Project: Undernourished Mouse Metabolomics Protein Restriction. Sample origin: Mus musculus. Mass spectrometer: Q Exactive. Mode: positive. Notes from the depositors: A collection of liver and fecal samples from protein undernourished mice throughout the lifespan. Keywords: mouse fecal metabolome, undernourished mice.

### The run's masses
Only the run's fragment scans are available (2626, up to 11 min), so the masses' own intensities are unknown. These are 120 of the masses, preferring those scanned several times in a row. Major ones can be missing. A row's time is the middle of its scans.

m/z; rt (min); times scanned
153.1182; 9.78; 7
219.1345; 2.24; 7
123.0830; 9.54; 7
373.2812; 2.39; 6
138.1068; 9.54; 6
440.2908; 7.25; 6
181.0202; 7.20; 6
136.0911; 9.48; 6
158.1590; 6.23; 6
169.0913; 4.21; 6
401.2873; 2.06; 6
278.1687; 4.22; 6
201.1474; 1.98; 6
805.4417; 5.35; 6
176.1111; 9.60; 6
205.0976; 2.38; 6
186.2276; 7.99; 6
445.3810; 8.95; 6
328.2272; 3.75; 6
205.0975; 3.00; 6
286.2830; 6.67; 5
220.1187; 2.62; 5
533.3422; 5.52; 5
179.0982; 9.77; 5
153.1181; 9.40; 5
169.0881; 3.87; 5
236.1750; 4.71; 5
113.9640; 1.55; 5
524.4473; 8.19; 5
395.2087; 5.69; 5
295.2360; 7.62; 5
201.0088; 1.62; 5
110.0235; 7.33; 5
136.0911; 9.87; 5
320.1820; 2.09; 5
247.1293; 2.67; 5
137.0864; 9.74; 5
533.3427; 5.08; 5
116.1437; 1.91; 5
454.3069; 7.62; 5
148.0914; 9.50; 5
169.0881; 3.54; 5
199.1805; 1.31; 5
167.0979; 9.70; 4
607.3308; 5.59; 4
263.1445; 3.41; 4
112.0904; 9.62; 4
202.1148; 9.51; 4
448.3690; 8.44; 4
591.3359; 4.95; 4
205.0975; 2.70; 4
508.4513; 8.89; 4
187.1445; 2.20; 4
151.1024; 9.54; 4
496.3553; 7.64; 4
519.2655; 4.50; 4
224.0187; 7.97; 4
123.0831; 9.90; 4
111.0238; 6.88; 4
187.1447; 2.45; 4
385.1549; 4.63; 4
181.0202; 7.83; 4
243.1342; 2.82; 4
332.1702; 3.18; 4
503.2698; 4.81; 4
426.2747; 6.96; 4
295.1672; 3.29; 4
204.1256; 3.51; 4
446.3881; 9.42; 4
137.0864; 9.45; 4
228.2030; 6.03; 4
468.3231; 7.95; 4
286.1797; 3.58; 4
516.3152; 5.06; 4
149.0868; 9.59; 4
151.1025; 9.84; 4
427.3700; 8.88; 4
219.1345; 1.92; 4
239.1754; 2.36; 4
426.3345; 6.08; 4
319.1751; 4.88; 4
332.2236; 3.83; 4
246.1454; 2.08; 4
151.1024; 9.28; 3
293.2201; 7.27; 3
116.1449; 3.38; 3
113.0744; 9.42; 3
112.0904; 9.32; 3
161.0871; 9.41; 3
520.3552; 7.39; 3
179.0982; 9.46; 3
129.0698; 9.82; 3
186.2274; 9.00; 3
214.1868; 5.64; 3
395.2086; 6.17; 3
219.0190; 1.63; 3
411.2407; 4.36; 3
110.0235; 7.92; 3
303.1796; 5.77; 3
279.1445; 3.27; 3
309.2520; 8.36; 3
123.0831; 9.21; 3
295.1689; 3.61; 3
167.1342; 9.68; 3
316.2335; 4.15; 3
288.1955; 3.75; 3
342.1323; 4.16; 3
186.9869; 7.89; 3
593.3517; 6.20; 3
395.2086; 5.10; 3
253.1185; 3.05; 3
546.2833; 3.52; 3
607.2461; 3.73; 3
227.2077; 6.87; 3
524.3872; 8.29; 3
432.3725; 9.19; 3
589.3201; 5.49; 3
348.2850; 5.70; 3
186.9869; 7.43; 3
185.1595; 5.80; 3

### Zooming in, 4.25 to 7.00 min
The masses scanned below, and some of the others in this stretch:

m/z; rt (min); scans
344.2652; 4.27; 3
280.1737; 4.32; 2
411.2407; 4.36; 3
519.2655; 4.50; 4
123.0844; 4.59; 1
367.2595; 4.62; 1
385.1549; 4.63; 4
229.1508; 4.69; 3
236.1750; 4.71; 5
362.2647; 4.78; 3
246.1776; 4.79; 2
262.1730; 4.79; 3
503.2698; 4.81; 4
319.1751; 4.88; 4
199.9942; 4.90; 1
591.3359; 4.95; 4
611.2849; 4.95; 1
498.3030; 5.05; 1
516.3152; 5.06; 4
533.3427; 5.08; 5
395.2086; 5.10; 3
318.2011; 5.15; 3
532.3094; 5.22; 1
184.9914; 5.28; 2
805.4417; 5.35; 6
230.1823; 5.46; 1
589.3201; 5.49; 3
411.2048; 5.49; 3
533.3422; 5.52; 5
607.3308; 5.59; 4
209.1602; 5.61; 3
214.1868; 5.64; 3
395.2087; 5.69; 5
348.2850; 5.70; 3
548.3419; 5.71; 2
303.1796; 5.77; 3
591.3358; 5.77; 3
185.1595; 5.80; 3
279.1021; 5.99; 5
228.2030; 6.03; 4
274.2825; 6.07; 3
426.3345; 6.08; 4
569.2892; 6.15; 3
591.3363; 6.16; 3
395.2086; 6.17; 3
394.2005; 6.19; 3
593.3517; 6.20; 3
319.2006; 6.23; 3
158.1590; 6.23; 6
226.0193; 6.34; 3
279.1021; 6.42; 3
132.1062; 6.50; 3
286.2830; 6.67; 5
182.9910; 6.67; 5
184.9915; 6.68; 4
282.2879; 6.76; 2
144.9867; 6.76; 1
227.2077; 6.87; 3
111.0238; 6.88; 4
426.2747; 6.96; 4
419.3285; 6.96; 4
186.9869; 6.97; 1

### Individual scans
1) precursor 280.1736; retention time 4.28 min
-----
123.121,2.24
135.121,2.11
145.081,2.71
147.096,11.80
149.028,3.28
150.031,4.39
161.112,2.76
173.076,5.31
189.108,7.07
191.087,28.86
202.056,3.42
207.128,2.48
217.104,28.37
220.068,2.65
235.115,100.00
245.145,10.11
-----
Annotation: Best ion formula, uncertain: C15H23N2O3+. What was isolated is the M+1 isotope of that ion.

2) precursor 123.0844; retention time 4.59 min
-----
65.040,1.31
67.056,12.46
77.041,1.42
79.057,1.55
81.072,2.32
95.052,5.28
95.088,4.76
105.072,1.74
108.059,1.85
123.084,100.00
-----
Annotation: Losses from the precursor: CO to 95.088, C2H4 to 95.052.

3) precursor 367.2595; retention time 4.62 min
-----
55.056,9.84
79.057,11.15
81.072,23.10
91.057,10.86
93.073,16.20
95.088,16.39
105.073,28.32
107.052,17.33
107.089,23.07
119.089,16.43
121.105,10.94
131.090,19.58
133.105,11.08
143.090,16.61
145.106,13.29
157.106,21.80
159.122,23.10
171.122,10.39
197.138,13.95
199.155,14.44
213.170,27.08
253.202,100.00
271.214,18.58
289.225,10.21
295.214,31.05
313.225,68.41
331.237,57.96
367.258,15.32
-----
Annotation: Tentative formulas, best first: C20H35N2O4+ 0.59. The first would be C20H34N2O4 as [M+H]+.

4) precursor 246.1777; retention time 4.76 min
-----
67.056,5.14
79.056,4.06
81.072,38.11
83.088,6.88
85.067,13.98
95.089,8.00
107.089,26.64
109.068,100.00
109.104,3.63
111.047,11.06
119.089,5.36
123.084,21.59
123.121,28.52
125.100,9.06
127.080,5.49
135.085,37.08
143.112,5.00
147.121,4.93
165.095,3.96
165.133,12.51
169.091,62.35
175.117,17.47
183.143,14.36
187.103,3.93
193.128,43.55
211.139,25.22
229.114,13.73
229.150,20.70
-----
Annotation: Losses from the precursor: NH3 to 229.150, H2O + NH3 to 211.139.

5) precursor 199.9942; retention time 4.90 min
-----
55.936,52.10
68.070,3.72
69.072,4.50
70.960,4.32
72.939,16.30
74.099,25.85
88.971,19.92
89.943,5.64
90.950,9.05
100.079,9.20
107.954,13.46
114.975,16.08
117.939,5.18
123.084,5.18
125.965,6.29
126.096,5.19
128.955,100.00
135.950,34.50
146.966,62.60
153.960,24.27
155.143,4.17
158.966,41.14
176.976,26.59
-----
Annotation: Reads as inorganic or metal-containing ion.

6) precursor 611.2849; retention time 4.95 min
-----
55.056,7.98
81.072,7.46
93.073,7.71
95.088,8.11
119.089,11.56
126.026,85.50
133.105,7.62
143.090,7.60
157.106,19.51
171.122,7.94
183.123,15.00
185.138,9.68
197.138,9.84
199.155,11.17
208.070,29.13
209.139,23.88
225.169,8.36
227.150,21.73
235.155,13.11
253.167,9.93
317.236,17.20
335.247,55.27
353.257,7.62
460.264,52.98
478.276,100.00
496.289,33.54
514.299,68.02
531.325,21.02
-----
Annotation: Best ion formula, uncertain: C33H40N4NaO6+. Another ion of the same compound would help confirm this.

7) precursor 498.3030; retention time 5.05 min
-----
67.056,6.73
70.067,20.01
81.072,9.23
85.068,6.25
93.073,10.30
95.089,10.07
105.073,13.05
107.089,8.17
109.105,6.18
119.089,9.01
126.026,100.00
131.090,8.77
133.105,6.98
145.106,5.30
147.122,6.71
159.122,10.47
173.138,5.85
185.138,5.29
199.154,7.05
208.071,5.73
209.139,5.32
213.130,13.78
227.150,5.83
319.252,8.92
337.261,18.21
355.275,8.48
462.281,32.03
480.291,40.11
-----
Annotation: Losses from the precursor: H2O to 480.291, 2 H2O to 462.281.

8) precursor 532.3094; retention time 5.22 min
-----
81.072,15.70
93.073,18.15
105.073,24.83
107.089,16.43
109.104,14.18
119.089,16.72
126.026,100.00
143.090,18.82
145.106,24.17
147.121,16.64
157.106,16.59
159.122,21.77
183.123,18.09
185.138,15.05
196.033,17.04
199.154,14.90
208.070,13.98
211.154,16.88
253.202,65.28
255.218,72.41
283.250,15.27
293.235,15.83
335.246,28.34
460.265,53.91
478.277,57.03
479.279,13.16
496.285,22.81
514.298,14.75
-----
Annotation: Losses from the precursor: H2O to 514.298, 3 H2O to 478.277.

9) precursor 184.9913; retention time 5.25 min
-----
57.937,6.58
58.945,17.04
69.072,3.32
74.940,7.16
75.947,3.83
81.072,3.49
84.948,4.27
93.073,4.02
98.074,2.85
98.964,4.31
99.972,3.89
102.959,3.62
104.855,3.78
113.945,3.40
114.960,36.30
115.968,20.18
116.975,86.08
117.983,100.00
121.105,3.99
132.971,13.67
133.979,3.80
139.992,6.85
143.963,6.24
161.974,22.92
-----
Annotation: Reads as inorganic or metal-containing ion.

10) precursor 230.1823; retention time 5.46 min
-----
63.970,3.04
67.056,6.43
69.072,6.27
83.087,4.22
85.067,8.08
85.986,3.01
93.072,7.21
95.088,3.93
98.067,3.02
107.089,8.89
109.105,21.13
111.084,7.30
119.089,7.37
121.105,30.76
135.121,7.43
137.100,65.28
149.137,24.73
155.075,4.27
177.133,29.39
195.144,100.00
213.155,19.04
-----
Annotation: Losses from the precursor: NH3 to 213.155, H2O + NH3 to 195.144.

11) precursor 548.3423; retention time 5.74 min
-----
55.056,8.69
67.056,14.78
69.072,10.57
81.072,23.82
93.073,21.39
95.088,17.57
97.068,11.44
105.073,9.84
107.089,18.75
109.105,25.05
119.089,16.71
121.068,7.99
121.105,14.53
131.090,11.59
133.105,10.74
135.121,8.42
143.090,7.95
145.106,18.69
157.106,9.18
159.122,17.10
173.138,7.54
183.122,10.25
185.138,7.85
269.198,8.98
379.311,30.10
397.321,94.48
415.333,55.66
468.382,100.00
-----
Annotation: Best ion formula, uncertain: C27H50NO10+. The call may need more than this one scan. Some main peaks are unassigned, so the spectrum may be mixed.

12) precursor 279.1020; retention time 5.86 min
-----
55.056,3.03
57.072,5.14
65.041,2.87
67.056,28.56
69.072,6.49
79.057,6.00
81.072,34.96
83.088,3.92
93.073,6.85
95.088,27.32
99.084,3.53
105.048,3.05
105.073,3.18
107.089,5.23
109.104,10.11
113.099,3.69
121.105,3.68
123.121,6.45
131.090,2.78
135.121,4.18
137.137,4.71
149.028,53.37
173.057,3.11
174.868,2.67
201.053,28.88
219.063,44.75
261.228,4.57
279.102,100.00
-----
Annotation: Best ion formula, uncertain: C10H19N2O5S+. The call may need more than this one scan.

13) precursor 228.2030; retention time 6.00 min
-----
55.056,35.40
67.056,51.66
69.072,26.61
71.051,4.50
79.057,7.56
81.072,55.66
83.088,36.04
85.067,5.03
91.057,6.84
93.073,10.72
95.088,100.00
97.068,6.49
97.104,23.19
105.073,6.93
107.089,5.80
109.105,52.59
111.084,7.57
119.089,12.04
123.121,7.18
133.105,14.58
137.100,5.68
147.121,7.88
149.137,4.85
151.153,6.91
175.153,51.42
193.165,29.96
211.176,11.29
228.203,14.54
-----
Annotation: Losses from the precursor: NH3 to 211.176, H2O + NH3 to 193.165.

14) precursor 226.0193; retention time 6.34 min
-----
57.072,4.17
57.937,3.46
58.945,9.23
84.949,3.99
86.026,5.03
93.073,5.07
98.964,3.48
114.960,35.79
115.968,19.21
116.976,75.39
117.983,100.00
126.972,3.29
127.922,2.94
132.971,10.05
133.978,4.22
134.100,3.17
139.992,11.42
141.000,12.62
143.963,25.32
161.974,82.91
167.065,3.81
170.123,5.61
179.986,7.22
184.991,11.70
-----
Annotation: Reads as inorganic or metal-containing ion.

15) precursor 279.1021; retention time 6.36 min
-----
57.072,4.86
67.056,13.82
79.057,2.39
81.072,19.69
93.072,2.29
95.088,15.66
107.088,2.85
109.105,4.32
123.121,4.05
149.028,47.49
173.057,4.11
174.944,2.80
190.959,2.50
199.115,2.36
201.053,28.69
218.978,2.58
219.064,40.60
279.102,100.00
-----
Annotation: Best ion formula, uncertain: C18H15O3+. Possibly formed in the source. Some main peaks are unassigned, so the spectrum may be mixed.

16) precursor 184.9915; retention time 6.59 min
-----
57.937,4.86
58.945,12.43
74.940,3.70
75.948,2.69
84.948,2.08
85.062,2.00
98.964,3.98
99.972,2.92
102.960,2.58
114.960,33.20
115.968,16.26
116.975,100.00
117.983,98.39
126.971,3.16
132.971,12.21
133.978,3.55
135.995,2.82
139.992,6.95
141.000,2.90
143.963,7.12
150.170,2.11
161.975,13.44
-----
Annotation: Reads as inorganic or metal-containing ion.

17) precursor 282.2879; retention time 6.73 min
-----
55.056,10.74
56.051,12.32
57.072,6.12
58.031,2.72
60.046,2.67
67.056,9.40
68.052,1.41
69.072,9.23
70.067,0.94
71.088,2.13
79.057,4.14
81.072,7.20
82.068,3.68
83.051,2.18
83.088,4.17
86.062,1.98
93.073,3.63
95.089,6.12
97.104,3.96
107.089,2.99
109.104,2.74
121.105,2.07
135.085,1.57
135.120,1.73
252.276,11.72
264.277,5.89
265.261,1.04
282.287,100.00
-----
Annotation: Losses from the precursor: H2O to 264.277, CH2O to 252.276.

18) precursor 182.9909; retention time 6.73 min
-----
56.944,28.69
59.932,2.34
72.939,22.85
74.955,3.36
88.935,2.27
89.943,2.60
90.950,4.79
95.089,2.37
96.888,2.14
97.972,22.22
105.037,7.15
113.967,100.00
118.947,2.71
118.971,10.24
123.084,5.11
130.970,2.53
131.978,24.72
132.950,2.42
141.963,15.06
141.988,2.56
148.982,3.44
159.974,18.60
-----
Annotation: Reads as inorganic or metal-containing ion.

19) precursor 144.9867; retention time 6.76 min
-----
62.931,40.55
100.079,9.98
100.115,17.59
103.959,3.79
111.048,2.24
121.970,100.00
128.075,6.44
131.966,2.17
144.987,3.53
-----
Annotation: Reads as inorganic or metal-containing ion.

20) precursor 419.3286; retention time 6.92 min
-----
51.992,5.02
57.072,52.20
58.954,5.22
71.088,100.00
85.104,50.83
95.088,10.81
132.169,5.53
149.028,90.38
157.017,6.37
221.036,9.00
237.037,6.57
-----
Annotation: Best ion formula, uncertain: C25H43N2O3+. A better scan would help confirm this. Some main peaks are unassigned, so the spectrum may be mixed.

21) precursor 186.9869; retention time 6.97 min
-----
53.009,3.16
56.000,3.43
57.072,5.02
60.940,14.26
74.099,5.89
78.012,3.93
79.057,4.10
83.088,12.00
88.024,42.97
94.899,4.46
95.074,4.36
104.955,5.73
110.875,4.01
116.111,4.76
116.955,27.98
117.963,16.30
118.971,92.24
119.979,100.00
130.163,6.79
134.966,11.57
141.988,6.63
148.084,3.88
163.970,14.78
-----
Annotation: Reads as inorganic or metal-containing ion.

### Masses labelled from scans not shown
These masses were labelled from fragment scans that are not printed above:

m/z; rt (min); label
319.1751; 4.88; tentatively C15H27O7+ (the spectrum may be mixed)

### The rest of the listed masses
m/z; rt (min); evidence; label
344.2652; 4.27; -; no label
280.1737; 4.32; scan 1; perhaps an isotope peak of C15H23N2O3+
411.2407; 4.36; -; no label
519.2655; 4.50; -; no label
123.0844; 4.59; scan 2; no label
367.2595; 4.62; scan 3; no label
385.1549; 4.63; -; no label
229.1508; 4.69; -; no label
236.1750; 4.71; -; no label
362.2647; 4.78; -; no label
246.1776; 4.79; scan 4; no label
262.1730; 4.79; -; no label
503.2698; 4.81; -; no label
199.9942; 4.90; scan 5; probably an inorganic or metal-containing ion
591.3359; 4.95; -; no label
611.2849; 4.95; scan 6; tentatively C33H40N4NaO6+
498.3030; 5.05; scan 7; no label
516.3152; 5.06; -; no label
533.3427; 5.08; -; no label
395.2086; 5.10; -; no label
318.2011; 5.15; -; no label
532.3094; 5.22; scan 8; no label
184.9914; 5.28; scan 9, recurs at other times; probably an inorganic or metal-containing ion (perhaps background, or a peak's tail)
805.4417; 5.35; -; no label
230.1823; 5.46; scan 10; no label
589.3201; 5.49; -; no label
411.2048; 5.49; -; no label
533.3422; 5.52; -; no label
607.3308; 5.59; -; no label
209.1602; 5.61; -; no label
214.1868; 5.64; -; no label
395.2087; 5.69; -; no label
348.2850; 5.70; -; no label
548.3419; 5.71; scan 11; tentatively C27H50NO10+ (the spectrum may be mixed)
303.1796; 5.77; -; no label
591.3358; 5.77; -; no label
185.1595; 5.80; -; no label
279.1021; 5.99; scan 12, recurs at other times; tentatively C10H19N2O5S+ (perhaps background, or a peak's tail)
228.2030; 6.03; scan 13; no label
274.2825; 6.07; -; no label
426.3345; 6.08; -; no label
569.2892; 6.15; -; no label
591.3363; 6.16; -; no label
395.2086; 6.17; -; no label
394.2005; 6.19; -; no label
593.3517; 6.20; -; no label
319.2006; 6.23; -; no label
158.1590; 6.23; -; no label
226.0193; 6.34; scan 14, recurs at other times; probably an inorganic or metal-containing ion (perhaps background, or a peak's tail)
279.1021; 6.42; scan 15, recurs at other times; tentatively C18H15O3+ (the spectrum may be mixed) (perhaps background, or a peak's tail)
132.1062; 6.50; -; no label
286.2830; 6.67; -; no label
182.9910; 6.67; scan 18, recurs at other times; probably an inorganic or metal-containing ion (perhaps background, or a peak's tail)
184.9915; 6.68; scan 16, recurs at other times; probably an inorganic or metal-containing ion (perhaps background, or a peak's tail)
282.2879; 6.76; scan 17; no label
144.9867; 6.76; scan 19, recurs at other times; probably an inorganic or metal-containing ion (perhaps background, or a peak's tail)
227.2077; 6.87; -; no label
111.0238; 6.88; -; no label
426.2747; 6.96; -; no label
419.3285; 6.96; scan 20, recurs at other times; tentatively C25H43N2O3+ (the spectrum may be mixed) (perhaps background, or a peak's tail)
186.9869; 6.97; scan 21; probably an inorganic or metal-containing ion